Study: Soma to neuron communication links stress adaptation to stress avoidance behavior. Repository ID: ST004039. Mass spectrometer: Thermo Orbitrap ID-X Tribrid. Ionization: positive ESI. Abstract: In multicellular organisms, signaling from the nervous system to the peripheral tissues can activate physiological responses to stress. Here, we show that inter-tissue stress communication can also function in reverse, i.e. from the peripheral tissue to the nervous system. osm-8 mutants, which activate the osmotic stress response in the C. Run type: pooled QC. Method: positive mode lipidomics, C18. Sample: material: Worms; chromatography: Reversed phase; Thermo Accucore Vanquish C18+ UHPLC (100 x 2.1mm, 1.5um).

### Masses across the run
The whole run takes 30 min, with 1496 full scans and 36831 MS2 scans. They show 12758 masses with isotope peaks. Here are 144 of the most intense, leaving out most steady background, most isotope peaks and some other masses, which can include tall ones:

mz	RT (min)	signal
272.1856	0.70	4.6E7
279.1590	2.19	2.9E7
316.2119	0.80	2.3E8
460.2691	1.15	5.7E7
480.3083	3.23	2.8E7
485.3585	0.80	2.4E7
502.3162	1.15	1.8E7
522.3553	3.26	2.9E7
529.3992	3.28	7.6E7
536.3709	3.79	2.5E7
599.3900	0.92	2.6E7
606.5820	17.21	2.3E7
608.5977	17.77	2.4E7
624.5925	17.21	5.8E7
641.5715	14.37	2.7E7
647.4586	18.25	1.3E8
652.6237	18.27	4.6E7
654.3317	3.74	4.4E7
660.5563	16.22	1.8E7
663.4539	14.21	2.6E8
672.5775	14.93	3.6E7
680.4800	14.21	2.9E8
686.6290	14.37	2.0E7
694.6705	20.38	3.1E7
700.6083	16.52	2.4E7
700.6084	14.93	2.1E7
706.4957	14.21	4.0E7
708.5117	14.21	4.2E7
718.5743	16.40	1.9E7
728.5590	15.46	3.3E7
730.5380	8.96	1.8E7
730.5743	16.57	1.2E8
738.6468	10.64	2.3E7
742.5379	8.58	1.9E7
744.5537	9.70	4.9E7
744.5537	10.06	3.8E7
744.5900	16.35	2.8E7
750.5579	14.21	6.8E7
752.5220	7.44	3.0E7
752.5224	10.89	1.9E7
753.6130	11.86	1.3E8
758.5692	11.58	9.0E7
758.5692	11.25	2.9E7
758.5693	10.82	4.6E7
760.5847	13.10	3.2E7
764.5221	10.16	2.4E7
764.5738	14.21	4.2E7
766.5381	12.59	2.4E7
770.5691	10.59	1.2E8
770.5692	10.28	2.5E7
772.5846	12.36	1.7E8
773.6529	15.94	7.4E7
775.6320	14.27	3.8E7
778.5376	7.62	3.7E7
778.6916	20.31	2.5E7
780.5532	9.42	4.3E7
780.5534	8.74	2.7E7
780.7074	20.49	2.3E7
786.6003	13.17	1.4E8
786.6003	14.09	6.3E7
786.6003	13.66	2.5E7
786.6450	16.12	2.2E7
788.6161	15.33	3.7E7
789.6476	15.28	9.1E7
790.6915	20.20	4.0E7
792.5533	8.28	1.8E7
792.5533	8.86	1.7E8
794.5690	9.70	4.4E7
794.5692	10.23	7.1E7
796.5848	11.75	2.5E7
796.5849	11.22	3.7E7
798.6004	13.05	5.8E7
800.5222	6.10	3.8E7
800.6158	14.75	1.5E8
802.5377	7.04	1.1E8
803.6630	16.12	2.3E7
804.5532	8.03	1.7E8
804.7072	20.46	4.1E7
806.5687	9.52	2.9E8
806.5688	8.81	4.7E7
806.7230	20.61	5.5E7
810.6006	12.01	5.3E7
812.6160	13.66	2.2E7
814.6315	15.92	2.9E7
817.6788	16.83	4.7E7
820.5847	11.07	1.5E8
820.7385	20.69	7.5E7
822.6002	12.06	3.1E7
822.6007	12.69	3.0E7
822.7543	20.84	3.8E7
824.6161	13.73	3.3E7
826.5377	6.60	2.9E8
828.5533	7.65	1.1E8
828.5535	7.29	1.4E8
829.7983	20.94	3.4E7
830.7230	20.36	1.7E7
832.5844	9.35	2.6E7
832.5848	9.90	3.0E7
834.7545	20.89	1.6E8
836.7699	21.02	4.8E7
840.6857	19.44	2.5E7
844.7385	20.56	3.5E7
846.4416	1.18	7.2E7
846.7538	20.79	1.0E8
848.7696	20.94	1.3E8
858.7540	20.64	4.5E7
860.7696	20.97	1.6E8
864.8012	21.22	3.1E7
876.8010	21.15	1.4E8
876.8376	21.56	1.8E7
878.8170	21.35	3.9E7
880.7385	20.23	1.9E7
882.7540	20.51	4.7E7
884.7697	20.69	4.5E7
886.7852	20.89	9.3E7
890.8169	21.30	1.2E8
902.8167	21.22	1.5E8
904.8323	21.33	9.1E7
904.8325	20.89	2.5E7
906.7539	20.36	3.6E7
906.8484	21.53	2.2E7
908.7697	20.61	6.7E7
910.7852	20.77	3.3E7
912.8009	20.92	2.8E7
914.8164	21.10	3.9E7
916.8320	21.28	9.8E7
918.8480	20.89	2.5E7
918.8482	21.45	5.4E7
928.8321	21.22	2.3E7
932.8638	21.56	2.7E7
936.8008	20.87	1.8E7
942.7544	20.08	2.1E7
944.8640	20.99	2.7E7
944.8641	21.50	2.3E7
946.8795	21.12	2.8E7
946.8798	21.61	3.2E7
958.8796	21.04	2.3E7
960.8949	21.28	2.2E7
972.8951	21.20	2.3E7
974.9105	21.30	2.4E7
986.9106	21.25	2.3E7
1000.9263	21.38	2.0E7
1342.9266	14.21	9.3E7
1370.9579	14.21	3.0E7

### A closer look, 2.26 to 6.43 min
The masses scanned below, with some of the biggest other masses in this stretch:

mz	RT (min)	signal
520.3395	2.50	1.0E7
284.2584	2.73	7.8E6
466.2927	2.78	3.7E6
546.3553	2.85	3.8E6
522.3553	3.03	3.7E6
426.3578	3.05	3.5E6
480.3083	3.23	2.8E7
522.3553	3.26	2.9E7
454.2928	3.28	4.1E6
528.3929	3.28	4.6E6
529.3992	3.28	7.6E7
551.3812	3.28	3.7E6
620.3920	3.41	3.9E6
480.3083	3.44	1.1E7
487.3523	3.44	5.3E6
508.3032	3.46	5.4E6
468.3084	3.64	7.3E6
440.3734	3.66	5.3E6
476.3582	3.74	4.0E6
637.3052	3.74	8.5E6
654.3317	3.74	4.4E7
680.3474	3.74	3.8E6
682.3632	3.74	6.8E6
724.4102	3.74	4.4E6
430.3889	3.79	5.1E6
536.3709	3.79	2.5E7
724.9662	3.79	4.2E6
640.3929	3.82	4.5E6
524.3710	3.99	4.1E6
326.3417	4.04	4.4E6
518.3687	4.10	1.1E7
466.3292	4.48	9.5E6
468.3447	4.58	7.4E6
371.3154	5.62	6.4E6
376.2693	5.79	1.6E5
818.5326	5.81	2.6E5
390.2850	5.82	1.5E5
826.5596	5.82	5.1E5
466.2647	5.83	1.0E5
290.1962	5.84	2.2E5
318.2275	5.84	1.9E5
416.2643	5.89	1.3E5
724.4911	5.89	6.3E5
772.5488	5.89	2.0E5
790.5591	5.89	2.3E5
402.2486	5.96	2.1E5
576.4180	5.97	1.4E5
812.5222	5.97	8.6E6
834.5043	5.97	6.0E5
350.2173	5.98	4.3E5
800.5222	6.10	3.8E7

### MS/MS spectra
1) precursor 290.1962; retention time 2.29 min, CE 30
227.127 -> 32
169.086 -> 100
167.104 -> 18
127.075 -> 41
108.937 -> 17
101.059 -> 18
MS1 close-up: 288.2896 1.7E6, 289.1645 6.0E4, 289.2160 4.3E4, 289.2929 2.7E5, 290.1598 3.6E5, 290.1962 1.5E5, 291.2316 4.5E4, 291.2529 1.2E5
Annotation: Ion formula probably C14H28NO5+. Some main peaks are unassigned, so the spectrum may be mixed. The spectrum may be mixed.

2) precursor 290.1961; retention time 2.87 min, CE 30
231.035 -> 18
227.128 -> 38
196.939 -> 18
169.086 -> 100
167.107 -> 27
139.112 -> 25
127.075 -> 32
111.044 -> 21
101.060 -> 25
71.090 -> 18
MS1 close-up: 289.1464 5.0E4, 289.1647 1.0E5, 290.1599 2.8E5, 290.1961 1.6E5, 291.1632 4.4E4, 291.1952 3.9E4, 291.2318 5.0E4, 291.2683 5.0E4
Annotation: Ion formula probably C14H28NO5+. Some main peaks are unassigned, so the spectrum may be mixed. The spectrum may be mixed.

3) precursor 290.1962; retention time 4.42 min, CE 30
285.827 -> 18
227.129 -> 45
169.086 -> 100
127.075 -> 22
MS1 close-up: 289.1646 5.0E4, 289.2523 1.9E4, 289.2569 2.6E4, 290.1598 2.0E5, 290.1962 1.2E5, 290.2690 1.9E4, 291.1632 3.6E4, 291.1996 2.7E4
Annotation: Ion formula probably C14H28NO5+. A better scan would help confirm this. Some main peaks are unassigned, so the spectrum may be mixed. The spectrum may be mixed.

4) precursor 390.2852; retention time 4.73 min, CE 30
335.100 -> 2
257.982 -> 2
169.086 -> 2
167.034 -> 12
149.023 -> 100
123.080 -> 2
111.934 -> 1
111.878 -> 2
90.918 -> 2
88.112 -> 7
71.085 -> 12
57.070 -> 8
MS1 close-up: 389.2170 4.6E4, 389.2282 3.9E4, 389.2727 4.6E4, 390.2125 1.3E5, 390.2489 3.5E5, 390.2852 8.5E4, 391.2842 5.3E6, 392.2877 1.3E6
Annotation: Ion formula probably C20H40NO6+. Another ion of the same compound would help confirm this. The spectrum may be mixed.

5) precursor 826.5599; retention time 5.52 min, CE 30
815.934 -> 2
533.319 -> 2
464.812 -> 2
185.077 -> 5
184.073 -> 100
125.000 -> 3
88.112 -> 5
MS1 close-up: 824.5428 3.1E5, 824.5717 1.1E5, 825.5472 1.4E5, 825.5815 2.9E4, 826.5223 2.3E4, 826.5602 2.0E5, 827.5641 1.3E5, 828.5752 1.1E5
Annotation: Ion formula probably C45H81NO10P+. Class: Glycerophospholipids. A better scan would help confirm this.
Structure candidates for C45H80NO10P [M+H]+, most likely first:
8% CCCCCCCCCCCCCCCCC(=O)OCC(COP(=O)([O-])OCC[N+](C)(C)C)OC(=O)CCCC=CCC1C=CC(=O)C1C=CC(O)CCCCC
4% CCCCCCCCCCCCCCCCC(=O)OC(COC(=O)CCCC=CCC1C=CC(=O)C1C=CC(O)CCCCC)COP(=O)([O-])OCC[N+](C)(C)C
88% other

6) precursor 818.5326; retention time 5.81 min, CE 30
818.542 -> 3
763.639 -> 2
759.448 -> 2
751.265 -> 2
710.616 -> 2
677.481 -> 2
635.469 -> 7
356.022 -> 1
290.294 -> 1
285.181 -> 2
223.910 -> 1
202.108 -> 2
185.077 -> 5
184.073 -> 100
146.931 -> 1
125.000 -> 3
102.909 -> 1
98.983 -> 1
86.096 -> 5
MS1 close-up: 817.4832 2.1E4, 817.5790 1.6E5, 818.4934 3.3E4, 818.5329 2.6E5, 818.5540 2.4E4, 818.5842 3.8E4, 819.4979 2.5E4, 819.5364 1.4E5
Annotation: Lipid PC 38:8;O (C46H76NO9P, [M+H]+); chains and positions are not fixed.

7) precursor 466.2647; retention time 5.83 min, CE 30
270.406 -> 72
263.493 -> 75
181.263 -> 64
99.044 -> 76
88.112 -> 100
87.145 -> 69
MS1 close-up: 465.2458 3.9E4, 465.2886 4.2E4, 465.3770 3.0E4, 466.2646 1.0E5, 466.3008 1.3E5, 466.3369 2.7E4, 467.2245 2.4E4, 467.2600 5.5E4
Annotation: Ion formula probably C21H40NO10+. Another ion of the same compound would help confirm this. Some main peaks are unassigned, so the spectrum may be mixed. The spectrum may be mixed.

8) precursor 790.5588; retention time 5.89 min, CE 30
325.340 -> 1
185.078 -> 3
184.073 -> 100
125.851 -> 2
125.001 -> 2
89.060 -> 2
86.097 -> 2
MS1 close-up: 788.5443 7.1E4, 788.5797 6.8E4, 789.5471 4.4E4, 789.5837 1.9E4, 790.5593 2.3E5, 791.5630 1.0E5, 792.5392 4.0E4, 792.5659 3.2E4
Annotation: C42H81NO10P+; most likely C42H80NO10P as [M+H]+. No structure assigned. Class: Glycerophospholipids.

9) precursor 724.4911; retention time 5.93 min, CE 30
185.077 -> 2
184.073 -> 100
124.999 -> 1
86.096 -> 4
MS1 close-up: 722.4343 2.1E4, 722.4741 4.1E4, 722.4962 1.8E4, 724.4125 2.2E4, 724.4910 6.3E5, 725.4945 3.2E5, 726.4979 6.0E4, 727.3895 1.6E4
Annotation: C40H71NO8P+; most likely C40H70NO8P as [M+H]+. No structure assigned. Class: Glycerophospholipids.

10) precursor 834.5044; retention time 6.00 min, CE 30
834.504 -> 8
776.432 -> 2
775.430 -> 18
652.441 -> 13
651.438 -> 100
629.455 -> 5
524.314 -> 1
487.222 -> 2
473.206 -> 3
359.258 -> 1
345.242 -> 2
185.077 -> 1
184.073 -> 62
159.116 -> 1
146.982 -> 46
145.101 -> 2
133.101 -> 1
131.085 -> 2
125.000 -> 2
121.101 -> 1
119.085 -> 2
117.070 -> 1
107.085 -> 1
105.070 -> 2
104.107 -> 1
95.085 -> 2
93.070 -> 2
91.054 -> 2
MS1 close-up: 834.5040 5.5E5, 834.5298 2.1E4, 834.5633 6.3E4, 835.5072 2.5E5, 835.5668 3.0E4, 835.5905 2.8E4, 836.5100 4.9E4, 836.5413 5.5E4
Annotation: Ion formula probably C47H74NNaO8P+.

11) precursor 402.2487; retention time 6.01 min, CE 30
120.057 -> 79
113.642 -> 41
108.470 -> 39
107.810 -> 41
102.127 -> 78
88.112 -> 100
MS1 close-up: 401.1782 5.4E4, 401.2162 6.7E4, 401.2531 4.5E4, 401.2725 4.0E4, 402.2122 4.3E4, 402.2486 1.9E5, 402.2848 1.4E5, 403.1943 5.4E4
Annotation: Ion formula probably C20H36NO7+. Another ion of the same compound would help confirm this. The spectrum may be mixed.

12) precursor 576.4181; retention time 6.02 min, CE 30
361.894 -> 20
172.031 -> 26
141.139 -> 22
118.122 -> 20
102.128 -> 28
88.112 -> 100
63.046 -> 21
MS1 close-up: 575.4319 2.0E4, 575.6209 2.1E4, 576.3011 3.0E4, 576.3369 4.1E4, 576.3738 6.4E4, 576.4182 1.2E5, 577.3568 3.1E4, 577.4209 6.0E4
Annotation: Low-mass fragments fit 118.122 C6H16NO+, 88.112 C5H14N+. The spectrum may be mixed.

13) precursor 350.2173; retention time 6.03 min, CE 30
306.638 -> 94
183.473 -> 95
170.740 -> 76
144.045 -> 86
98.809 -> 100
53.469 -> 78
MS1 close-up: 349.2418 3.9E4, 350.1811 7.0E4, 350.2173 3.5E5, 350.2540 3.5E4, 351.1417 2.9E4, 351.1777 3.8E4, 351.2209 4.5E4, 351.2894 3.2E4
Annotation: Ion formula C16H32NO7+; adduct and structure open. A better scan would help confirm this. Some main peaks are unassigned, so the spectrum may be mixed.

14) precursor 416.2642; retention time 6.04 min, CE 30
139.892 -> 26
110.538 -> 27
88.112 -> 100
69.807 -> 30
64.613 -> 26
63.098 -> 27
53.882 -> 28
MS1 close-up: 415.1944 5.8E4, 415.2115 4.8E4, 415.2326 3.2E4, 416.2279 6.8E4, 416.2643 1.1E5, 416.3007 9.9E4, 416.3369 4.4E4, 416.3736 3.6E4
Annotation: Ion formula probably C21H38NO7+. Another ion of the same compound would help confirm this. Some main peaks are unassigned, so the spectrum may be mixed. The spectrum may be mixed.

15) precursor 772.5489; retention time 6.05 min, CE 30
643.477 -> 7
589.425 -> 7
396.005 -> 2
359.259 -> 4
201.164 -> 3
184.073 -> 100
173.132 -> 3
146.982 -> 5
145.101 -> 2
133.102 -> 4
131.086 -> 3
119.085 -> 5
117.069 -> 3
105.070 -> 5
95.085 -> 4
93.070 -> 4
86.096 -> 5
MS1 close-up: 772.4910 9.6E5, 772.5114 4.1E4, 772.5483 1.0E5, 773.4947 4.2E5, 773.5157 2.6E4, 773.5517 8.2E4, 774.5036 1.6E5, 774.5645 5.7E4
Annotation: Probably PC 34:3;O, C42H78NO9P, as [M+H]+. The spectrum may be mixed.

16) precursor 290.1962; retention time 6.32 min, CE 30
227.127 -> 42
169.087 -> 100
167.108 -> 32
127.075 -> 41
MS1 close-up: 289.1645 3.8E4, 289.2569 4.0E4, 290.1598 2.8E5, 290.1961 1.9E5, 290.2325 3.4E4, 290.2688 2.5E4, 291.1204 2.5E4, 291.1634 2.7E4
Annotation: Ion formula probably C14H28NO5+. A better scan would help confirm this. Some main peaks are unassigned, so the spectrum may be mixed. The spectrum may be mixed.

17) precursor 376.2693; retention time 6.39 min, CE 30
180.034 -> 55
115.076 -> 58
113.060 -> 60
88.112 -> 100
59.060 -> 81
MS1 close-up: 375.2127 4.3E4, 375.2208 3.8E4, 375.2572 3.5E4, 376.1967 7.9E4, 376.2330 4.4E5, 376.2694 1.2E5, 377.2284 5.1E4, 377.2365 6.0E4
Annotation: Ion formula probably C19H38NO6+. The spectrum may be mixed.

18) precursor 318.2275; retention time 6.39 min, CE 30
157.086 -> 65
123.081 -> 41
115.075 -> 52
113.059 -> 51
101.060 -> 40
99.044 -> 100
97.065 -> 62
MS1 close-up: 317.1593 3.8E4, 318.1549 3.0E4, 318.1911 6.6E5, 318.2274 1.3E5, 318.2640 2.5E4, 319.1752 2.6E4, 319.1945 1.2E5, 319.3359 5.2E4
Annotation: Ion formula probably C16H32NO5+. The spectrum may be mixed.

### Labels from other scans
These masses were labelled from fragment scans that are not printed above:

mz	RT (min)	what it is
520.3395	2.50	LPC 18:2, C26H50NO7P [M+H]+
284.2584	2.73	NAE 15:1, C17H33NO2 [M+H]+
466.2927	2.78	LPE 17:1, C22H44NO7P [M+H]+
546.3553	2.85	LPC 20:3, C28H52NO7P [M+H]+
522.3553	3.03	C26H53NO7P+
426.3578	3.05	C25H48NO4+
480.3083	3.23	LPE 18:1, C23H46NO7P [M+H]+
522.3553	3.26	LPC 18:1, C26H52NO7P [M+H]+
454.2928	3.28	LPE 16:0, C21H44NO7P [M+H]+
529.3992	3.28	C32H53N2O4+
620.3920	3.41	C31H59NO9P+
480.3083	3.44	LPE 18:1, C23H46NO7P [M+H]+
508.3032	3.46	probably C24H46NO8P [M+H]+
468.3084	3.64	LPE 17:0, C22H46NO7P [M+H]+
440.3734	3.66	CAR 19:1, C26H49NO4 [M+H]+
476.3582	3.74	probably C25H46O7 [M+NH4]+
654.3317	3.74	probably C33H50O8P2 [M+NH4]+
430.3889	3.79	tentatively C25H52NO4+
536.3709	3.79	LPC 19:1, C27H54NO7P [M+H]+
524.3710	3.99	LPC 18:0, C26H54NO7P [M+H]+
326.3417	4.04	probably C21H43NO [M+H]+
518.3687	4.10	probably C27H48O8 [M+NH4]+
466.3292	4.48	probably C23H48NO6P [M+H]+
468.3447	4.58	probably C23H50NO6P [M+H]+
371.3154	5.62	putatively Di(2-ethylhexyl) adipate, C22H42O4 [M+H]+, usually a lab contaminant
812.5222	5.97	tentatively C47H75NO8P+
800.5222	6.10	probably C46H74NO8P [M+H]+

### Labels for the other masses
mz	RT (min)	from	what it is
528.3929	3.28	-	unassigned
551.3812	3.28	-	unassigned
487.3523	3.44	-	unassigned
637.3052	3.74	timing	probably [M+H]+ of the molecule that gives 654.3317 (C33H50O8P2)
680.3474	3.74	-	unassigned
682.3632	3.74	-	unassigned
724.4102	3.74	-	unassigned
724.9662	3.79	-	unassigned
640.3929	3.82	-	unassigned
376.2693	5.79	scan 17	tentatively C19H38NO6+ (the spectrum may be mixed)
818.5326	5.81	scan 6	PC 38:8;O, C46H76NO9P [M+H]+
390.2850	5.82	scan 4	tentatively C20H40NO6+ (the spectrum may be mixed)
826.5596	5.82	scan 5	tentatively C45H81NO10P+
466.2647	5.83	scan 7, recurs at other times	tentatively C21H40NO10+ (the spectrum may be mixed) (perhaps background, or a peak's tail)
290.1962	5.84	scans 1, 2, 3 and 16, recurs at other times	tentatively C14H28NO5+ (the spectrum may be mixed) (perhaps background, or a peak's tail)
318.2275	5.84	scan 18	tentatively C16H32NO5+ (the spectrum may be mixed)
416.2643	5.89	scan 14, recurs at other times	tentatively C21H38NO7+ (the spectrum may be mixed) (perhaps background, or a peak's tail)
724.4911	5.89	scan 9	probably C40H70NO8P [M+H]+
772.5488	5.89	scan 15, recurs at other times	likely PC 34:3;O, C42H78NO9P [M+H]+ (the spectrum may be mixed) (perhaps background, or a peak's tail)
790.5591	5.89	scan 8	probably C42H80NO10P [M+H]+
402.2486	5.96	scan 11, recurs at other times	tentatively C20H36NO7+ (the spectrum may be mixed) (perhaps background, or a peak's tail)
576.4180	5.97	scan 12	unassigned
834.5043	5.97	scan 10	tentatively C47H74NNaO8P+
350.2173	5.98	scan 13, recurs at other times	probably C16H32NO7+ (the spectrum may be mixed) (perhaps background, or a peak's tail)

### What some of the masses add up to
- At 3.74 min, 2 masses probably come from one molecule, C33H50O8P2: 654.3317 [M+NH4]+ and 637.3052 [M+H]+.